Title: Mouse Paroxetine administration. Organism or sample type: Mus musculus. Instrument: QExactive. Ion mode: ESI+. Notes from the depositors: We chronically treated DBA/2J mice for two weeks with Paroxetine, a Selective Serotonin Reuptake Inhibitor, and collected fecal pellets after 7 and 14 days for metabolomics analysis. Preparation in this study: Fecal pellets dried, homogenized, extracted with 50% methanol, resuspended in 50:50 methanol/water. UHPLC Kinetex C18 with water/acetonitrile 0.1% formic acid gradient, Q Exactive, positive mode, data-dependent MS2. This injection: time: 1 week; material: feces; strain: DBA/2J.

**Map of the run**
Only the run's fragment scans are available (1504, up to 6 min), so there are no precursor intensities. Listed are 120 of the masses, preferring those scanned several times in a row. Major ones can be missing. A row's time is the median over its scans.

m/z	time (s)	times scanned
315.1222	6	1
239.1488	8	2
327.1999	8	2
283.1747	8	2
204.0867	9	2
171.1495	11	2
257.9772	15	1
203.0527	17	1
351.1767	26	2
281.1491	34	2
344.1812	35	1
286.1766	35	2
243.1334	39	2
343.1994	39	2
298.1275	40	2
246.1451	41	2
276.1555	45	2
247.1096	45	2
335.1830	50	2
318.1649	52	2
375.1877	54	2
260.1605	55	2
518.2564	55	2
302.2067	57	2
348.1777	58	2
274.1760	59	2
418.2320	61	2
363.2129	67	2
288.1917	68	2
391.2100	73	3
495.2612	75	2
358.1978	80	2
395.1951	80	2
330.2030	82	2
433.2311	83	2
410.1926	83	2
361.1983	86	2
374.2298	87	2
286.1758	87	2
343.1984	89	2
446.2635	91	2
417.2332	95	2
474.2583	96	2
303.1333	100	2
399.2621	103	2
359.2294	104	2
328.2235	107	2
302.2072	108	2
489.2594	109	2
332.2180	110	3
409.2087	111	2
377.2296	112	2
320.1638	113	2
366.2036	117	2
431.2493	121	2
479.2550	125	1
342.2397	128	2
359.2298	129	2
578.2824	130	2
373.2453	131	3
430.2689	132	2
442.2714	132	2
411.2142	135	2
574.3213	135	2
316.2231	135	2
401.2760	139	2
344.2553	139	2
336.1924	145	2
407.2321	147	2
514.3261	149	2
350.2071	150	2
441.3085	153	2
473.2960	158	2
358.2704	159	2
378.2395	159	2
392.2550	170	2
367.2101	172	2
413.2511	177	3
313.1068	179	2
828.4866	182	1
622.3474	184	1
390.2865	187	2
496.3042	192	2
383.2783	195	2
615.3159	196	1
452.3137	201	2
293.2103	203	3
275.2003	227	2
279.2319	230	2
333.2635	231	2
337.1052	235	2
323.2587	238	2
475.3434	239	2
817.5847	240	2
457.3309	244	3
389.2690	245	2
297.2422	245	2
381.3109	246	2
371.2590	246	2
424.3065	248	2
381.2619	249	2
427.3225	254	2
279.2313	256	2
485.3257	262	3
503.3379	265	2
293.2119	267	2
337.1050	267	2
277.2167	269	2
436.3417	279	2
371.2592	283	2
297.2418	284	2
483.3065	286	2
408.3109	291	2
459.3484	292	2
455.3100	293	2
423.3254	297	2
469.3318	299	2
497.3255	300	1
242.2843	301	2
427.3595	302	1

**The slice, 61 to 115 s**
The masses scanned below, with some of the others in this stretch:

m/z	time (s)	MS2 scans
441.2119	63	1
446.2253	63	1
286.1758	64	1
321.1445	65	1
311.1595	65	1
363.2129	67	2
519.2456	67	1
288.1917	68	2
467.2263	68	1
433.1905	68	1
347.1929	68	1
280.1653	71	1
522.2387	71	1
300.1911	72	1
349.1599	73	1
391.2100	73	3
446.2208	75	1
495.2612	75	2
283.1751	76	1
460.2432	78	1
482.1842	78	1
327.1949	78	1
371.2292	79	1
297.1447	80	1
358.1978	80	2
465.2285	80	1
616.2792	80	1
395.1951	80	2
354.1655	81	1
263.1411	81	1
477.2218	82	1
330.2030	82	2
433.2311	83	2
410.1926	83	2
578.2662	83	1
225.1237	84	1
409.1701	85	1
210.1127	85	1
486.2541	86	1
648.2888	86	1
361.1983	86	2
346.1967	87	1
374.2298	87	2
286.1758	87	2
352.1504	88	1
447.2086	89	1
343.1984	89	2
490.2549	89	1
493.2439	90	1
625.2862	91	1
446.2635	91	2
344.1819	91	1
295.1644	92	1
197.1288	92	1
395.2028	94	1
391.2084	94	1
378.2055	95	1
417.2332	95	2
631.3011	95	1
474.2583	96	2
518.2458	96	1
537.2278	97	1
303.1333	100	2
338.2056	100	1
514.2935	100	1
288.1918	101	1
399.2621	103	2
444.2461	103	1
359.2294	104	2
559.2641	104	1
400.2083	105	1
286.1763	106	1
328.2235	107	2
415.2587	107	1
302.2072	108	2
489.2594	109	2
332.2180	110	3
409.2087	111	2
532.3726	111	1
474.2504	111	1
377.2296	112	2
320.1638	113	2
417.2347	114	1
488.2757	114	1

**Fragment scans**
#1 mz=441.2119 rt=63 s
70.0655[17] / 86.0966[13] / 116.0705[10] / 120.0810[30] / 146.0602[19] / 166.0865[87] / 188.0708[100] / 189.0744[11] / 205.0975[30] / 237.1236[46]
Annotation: Likely formula C23H28N4O5 ([M+H]+, ion C23H29N4O5+).

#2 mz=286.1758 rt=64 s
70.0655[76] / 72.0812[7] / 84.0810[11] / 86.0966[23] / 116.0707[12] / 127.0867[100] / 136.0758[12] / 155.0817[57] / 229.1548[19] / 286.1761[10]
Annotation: Likely formula C13H23N3O4 ([M+H]+, ion C13H24N3O4+).
Ranked candidates for C13H23N3O4 [M+H]+:
- Gly-Pro-Ile, CCC(C)C(NC(=O)C1CCCN1C(=O)CN)C(=O)O: 0.15
- Gly-Pro-Leu, CC(C)CC(NC(=O)C1CCCN1C(=O)CN)C(=O)O: 0.10
- not listed: 0.75

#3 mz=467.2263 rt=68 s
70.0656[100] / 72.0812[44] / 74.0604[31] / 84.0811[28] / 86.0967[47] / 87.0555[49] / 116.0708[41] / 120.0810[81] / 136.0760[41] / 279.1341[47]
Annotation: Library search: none. No confident formula. Low-mass fragments fit 136.0760 C8H10NO+, 87.0555 C3H7N2O+, 86.0967 C5H12N+, 72.0812 C4H10N+, 70.0656 C4H8N+. Often a marker: 136.0760 (tyrosine immonium), 86.0967 (leucine or isoleucine immonium), 70.0656 (proline immonium); isomers are possible.

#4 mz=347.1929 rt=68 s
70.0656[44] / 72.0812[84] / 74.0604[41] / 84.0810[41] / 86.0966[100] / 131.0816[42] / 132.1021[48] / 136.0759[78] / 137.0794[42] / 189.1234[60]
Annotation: Likely formula C14H26N4O6 ([M+H]+, ion C14H27N4O6+).

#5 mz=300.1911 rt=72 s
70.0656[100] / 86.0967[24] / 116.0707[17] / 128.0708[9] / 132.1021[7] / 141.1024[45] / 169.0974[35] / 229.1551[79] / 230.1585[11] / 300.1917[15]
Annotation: Level 3: related to the [M+H]+ ion of diprotin A, CCC(C)C(N)C(=O)N1CCCC1C(=O)NC(C(=O)O)C(C)CC, with -C3H6 (-42.0470 Da). That gives C14H25N3O4 ([M+H]+). The link is tentative.

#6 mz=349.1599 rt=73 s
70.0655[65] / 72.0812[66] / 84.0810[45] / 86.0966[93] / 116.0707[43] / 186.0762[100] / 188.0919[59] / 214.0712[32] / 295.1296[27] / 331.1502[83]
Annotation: The ion is C14H25N2O8+.

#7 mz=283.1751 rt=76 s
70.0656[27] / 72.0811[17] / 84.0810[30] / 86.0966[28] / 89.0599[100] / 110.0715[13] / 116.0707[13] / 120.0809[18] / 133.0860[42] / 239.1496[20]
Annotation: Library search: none. No confident formula. Low-mass fragments fit 89.0599 C4H9O2+, 86.0966 C5H12N+, 84.0810 C5H10N+, 72.0811 C4H10N+, 70.0656 C4H8N+. Often a marker: 89.0599 (polyethylene glycol unit), 86.0966 (leucine or isoleucine immonium), 84.0810 (lysine or pipecolate immonium); isomers are possible.

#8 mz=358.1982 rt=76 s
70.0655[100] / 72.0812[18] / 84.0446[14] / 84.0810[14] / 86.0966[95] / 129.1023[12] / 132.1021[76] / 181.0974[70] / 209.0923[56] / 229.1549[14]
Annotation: Likely formula C16H27N3O6 ([M+H]+, ion C16H28N3O6+).
Ranked candidates for C16H27N3O6 [M+H]+:
- Pro-Glu-Ile, CCC(C)C(NC(=O)C(CCC(=O)O)NC(=O)C1CCCN1)C(=O)O: 0.12
- Glu-Ile-Pro, CCC(C)C(NC(=O)C(N)CCC(=O)O)C(=O)N1CCCC1C(=O)O: 0.03
- not listed: 0.85

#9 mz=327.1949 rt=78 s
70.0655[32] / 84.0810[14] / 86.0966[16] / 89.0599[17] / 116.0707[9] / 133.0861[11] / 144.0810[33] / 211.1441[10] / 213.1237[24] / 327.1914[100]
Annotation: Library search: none. No confident formula. Low-mass fragments fit 116.0707 C5H10NO2+, 89.0599 C4H9O2+, 86.0966 C5H12N+, 84.0810 C5H10N+, 70.0655 C4H8N+. Often a marker: 89.0599 (polyethylene glycol unit), 86.0966 (leucine or isoleucine immonium), 84.0810 (lysine or pipecolate immonium); isomers are possible.

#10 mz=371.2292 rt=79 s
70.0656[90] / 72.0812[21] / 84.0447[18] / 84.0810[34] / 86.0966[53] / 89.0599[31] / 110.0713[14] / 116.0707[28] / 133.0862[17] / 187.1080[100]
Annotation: Best ion formula, uncertain: C17H31N4O5+.

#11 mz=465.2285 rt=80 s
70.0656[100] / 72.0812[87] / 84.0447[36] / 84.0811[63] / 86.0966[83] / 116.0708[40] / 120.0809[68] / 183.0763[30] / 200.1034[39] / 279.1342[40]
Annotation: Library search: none. No confident formula. Low-mass fragments fit 116.0708 C5H10NO2+, 86.0966 C5H12N+, 84.0811 C5H10N+, 72.0812 C4H10N+, 70.0656 C4H8N+. Often a marker: 86.0966 (leucine or isoleucine immonium), 84.0811 (lysine or pipecolate immonium), 70.0656 (proline immonium); isomers are possible.

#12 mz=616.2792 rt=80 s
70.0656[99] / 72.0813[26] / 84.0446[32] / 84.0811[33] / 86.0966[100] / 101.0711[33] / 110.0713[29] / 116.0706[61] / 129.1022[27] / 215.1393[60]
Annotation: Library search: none. No confident formula. Low-mass fragments fit 116.0706 C5H10NO2+, 101.0711 C4H9N2O+, 86.0966 C5H12N+, 84.0811 C5H10N+, 70.0656 C4H8N+. Often a marker: 86.0966 (leucine or isoleucine immonium), 84.0811 (lysine or pipecolate immonium), 70.0656 (proline immonium); isomers are possible.

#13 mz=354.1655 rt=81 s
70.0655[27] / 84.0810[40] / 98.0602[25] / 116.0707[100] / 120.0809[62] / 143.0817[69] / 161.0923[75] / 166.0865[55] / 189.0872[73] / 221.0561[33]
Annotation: [M+H]+ of C16H23N3O6; probably Ser-Thr-Phe, CC(O)C(NC(=O)C(N)CO)C(=O)NC(Cc1ccccc1)C(=O)O or a near isomer. Class: Polypeptides.

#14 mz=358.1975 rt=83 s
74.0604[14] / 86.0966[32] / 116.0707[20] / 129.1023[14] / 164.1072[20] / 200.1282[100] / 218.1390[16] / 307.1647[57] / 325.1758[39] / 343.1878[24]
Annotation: Likely formula C16H27N3O6 ([M+H]+, ion C16H28N3O6+).
Ranked candidates for C16H27N3O6 [M+H]+:
- Glu-Leu-Pro, CC(C)CC(NC(=O)C(N)CCC(=O)O)C(=O)N1CCCC1C(=O)O: 0.04
- Ile-Glu-Pro, CCC(C)C(N)C(=O)NC(CCC(=O)O)C(=O)N1CCCC1C(=O)O: 0.04
- Glu-Ile-Pro, CCC(C)C(NC(=O)C(N)CCC(=O)O)C(=O)N1CCCC1C(=O)O: 0.03
- not listed: 0.89

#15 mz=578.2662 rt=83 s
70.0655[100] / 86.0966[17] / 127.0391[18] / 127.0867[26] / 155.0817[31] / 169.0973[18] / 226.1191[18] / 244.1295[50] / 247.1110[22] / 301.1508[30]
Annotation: Best ion formula, uncertain: C23H40N5O12+. This ion alone may not settle the call.

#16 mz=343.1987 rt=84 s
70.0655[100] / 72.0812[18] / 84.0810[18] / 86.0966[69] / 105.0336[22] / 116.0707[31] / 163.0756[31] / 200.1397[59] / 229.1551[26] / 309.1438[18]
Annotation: Likely formula C15H26N4O5 ([M+H]+, ion C15H27N4O5+).
Ranked candidates for C15H26N4O5 [M+H]+:
- Asn-Ile-Pro, CCC(C)C(NC(=O)C(N)CC(N)=O)C(=O)N1CCCC1C(=O)O: 0.12
- Asn-Leu-Pro, CC(C)CC(NC(=O)C(N)CC(N)=O)C(=O)N1CCCC1C(=O)O: 0.06
- not listed: 0.82

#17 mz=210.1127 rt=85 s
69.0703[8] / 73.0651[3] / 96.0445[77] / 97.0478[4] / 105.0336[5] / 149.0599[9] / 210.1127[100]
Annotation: Best ion formula, uncertain: C11H16NO3+.
Ranked candidates for C11H15NO3 [M+H]+:
- 6-(4-oxo-1-pyridinyl)hexanoic acid, O=C(O)CCCCCn1ccc(=O)cc1: 0.11
- 6-pyridin-3-yloxyhexanoic acid, O=C(O)CCCCCOc1cccnc1: 0.05
- not listed: 0.84

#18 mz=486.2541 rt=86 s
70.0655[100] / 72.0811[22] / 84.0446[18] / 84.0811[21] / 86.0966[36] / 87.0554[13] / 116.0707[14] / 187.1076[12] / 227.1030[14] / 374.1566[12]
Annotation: Likely formula C21H35N5O8 ([M+H]+, ion C21H36N5O8+).

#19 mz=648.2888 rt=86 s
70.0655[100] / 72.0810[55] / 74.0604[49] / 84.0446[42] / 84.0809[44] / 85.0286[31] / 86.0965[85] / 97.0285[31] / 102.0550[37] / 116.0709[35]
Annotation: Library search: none. No confident formula. Low-mass fragments fit 86.0965 C5H12N+, 84.0809 C5H10N+, 74.0604 C3H8NO+, 72.0810 C4H10N+, 70.0655 C4H8N+. Often a marker: 86.0965 (leucine or isoleucine immonium), 84.0809 (lysine or pipecolate immonium), 70.0655 (proline immonium); isomers are possible.

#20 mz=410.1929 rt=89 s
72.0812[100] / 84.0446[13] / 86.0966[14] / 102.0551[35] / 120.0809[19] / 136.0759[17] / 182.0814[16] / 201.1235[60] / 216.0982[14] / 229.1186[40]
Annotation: Likely formula C19H27N3O7 ([M+H]+, ion C19H28N3O7+). Class: Polypeptides.
Ranked candidates for C19H27N3O7 [M+H]+:
- Val-Glu-Tyr, CC(C)C(N)C(=O)NC(CCC(=O)O)C(=O)NC(Cc1ccc(O)cc1)C(=O)O: 0.48
- Glu-Val-Tyr, CC(C)C(NC(=O)C(N)CCC(=O)O)C(=O)NC(Cc1ccc(O)cc1)C(=O)O: 0.08
- not listed: 0.44

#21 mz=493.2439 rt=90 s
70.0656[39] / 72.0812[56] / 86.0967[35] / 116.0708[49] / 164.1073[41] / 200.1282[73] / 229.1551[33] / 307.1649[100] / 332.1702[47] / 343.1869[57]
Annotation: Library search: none. No confident formula. Low-mass fragments fit 116.0708 C5H10NO2+, 86.0967 C5H12N+, 72.0812 C4H10N+, 70.0656 C4H8N+. Often a marker: 86.0967 (leucine or isoleucine immonium), 70.0656 (proline immonium); isomers are possible.

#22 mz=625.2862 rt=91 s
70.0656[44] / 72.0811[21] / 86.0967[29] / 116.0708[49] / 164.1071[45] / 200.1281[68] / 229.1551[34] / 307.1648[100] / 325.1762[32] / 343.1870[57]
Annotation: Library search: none. No confident formula. Low-mass fragments fit 116.0708 C5H10NO2+, 86.0967 C5H12N+, 72.0811 C4H10N+, 70.0656 C4H8N+. Often a marker: 86.0967 (leucine or isoleucine immonium), 70.0656 (proline immonium); isomers are possible.

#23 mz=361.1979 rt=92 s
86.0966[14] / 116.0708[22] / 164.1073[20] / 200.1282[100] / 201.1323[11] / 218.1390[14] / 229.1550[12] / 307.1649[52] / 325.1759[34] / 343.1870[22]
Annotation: Likely formula C16H28N2O7 ([M+H]+, ion C16H29N2O7+).

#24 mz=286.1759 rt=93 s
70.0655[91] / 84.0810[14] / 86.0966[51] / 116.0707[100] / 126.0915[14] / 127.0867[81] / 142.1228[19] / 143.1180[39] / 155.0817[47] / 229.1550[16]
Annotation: Likely formula C13H23N3O4 ([M+H]+, ion C13H24N3O4+).
Ranked candidates for C13H23N3O4 [M+H]+:
- Gly-Pro-Ile, CCC(C)C(NC(=O)C1CCCN1C(=O)CN)C(=O)O: 0.15
- Gly-Pro-Leu, CC(C)CC(NC(=O)C1CCCN1C(=O)CN)C(=O)O: 0.10
- not listed: 0.75

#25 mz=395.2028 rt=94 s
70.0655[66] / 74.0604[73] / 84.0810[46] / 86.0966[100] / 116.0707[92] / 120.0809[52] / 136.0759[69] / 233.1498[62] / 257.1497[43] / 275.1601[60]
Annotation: Best ion formula, uncertain: C16H31N2O9+.

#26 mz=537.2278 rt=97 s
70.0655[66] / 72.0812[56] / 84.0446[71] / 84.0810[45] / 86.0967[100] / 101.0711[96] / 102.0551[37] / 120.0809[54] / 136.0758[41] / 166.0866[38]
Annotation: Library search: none. No confident formula. Low-mass fragments fit 101.0711 C4H9N2O+, 86.0967 C5H12N+, 84.0446 C4H6NO+, 72.0812 C4H10N+, 70.0655 C4H8N+. Often a marker: 86.0967 (leucine or isoleucine immonium), 84.0446 (glutamate or glutamine fragment), 70.0655 (proline immonium); isomers are possible.

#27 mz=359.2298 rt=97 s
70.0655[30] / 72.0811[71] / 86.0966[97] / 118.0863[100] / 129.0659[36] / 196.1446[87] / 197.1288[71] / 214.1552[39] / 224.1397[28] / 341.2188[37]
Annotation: Likely formula C16H30N4O5 ([M+H]+, ion C16H31N4O5+).
Ranked candidates for C16H30N4O5 [M+H]+:
- Gln-Leu-Val, CC(C)CC(NC(=O)C(N)CCC(N)=O)C(=O)NC(C(=O)O)C(C)C: 0.12
- Gln-Ile-Val, CCC(C)C(NC(=O)C(N)CCC(N)=O)C(=O)NC(C(=O)O)C(C)C: 0.08
- not listed: 0.80

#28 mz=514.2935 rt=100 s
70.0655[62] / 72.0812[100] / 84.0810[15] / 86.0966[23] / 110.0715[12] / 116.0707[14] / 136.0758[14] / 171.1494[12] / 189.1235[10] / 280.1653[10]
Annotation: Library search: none. No confident formula. Low-mass fragments fit 116.0707 C5H10NO2+, 86.0966 C5H12N+, 84.0810 C5H10N+, 72.0812 C4H10N+, 70.0655 C4H8N+. Often a marker: 86.0966 (leucine or isoleucine immonium), 70.0655 (proline immonium); isomers are possible.

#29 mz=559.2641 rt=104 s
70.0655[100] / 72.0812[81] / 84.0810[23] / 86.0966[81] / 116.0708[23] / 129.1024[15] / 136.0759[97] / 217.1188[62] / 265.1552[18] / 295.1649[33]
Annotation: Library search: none. No confident formula. Low-mass fragments fit 116.0708 C5H10NO2+, 86.0966 C5H12N+, 84.0810 C5H10N+, 72.0812 C4H10N+, 70.0655 C4H8N+. Often a marker: 84.0810 (lysine or pipecolate immonium), 70.0655 (proline immonium); isomers are possible.

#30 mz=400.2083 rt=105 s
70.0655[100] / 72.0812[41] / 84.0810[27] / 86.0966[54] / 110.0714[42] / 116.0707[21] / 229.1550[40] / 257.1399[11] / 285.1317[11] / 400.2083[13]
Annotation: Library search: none. Candidate ion formulas, none certain: C18H30N3O7+ 0.75. If right, neutral C18H29N3O7, [M+H]+. Low-mass fragments fit 116.0707 C5H10NO2+, 86.0966 C5H12N+, 84.0810 C5H10N+, 72.0812 C4H10N+, 70.0655 C4H8N+. Often a marker: 86.0966 (leucine or isoleucine immonium), 84.0810 (lysine or pipecolate immonium), 70.0655 (proline immonium); isomers are possible.

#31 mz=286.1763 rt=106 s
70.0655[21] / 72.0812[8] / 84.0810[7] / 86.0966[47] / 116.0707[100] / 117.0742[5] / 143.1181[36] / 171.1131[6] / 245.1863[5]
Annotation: Likely formula C13H23N3O4 ([M+H]+, ion C13H24N3O4+).
Ranked candidates for C13H23N3O4 [M+H]+:
- Gly-Ile-Pro, CCC(C)C(NC(=O)CN)C(=O)N1CCCC1C(=O)O: 0.50
- Gly-Leu-Pro, CC(C)CC(NC(=O)CN)C(=O)N1CCCC1C(=O)O: 0.07
- not listed: 0.43

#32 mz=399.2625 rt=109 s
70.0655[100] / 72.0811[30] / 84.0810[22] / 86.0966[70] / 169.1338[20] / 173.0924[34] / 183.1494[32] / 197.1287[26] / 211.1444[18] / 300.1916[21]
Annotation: Likely formula C19H34N4O5 ([M+H]+, ion C19H35N4O5+).

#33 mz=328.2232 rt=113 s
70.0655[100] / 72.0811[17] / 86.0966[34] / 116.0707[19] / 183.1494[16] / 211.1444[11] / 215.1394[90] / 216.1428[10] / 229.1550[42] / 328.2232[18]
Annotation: Likely formula C16H29N3O4 ([M+H]+, ion C16H30N3O4+).
Ranked candidates for C16H29N3O4 [M+H]+:
- Ile-Pro-Val, CCC(C)C(N)C(=O)N1CCCC1C(=O)NC(C(=O)O)C(C)C: 0.28
- Leu-Pro-Val, CC(C)CC(N)C(=O)N1CCCC1C(=O)NC(C(=O)O)C(C)C: 0.10
- CCC(C)C(NC(=O)C1CCCN1C(=O)C(N)C(C)C)C(=O)O: 0.03
- not listed: 0.59

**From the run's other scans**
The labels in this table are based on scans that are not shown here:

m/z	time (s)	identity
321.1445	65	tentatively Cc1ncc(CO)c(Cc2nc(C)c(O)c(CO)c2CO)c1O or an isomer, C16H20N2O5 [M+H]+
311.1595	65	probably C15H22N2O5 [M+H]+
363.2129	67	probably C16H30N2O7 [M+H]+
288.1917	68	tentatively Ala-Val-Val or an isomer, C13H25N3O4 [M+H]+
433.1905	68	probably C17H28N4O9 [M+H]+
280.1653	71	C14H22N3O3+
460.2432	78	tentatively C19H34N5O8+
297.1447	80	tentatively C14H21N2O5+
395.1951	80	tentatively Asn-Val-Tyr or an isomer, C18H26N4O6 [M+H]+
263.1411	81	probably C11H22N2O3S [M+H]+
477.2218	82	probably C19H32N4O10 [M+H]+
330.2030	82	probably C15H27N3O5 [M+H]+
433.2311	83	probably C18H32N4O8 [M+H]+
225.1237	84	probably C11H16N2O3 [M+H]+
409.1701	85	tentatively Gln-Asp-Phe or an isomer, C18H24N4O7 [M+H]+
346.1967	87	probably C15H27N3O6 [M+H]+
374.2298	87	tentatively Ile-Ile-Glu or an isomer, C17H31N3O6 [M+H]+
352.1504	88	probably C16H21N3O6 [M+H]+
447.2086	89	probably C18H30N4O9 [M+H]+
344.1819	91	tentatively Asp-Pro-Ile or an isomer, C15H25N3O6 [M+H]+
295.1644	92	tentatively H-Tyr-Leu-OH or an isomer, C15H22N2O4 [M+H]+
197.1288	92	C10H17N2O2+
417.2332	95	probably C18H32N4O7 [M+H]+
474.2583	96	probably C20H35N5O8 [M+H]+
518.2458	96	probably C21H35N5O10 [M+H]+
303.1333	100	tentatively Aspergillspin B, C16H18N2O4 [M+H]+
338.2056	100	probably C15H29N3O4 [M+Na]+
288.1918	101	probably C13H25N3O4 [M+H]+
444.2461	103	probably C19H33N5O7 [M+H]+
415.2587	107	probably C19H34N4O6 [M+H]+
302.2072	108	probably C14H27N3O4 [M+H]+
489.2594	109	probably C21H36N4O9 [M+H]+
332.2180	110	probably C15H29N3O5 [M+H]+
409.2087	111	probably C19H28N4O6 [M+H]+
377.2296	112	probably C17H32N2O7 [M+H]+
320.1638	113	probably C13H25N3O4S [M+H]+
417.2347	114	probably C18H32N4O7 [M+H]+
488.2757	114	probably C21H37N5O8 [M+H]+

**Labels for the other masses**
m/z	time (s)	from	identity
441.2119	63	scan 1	probably C23H28N4O5 [M+H]+
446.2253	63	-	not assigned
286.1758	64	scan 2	probably C13H23N3O4 [M+H]+
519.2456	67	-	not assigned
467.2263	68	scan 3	not assigned
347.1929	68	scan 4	probably C14H26N4O6 [M+H]+
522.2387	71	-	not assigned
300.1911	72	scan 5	probably C14H25N3O4 [M+H]+
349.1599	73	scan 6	C14H25N2O8+
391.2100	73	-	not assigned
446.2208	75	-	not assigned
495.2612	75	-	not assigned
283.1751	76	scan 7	not assigned
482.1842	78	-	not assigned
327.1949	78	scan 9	not assigned
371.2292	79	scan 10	tentatively C17H31N4O5+
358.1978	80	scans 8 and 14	probably C16H27N3O6 [M+H]+
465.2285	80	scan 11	not assigned
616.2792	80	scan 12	not assigned
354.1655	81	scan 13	likely Ser-Thr-Phe or an isomer, C16H23N3O6 [M+H]+
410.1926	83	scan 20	probably C19H27N3O7 [M+H]+
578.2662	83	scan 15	tentatively C23H40N5O12+
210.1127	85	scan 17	tentatively C11H16NO3+
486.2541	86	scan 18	probably C21H35N5O8 [M+H]+
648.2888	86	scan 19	not assigned
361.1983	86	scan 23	probably C16H28N2O7 [M+H]+
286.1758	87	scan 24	probably C13H23N3O4 [M+H]+
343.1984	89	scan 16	probably C15H26N4O5 [M+H]+
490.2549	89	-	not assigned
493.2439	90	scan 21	not assigned
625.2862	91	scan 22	not assigned
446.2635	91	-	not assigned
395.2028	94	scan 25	tentatively C16H31N2O9+
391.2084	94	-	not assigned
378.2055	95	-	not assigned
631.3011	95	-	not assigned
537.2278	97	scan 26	not assigned
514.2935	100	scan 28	not assigned
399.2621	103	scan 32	probably C19H34N4O5 [M+H]+
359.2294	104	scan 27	probably C16H30N4O5 [M+H]+
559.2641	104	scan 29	not assigned
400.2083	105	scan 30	not assigned
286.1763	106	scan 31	probably C13H23N3O4 [M+H]+
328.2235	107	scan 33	probably C16H29N3O4 [M+H]+
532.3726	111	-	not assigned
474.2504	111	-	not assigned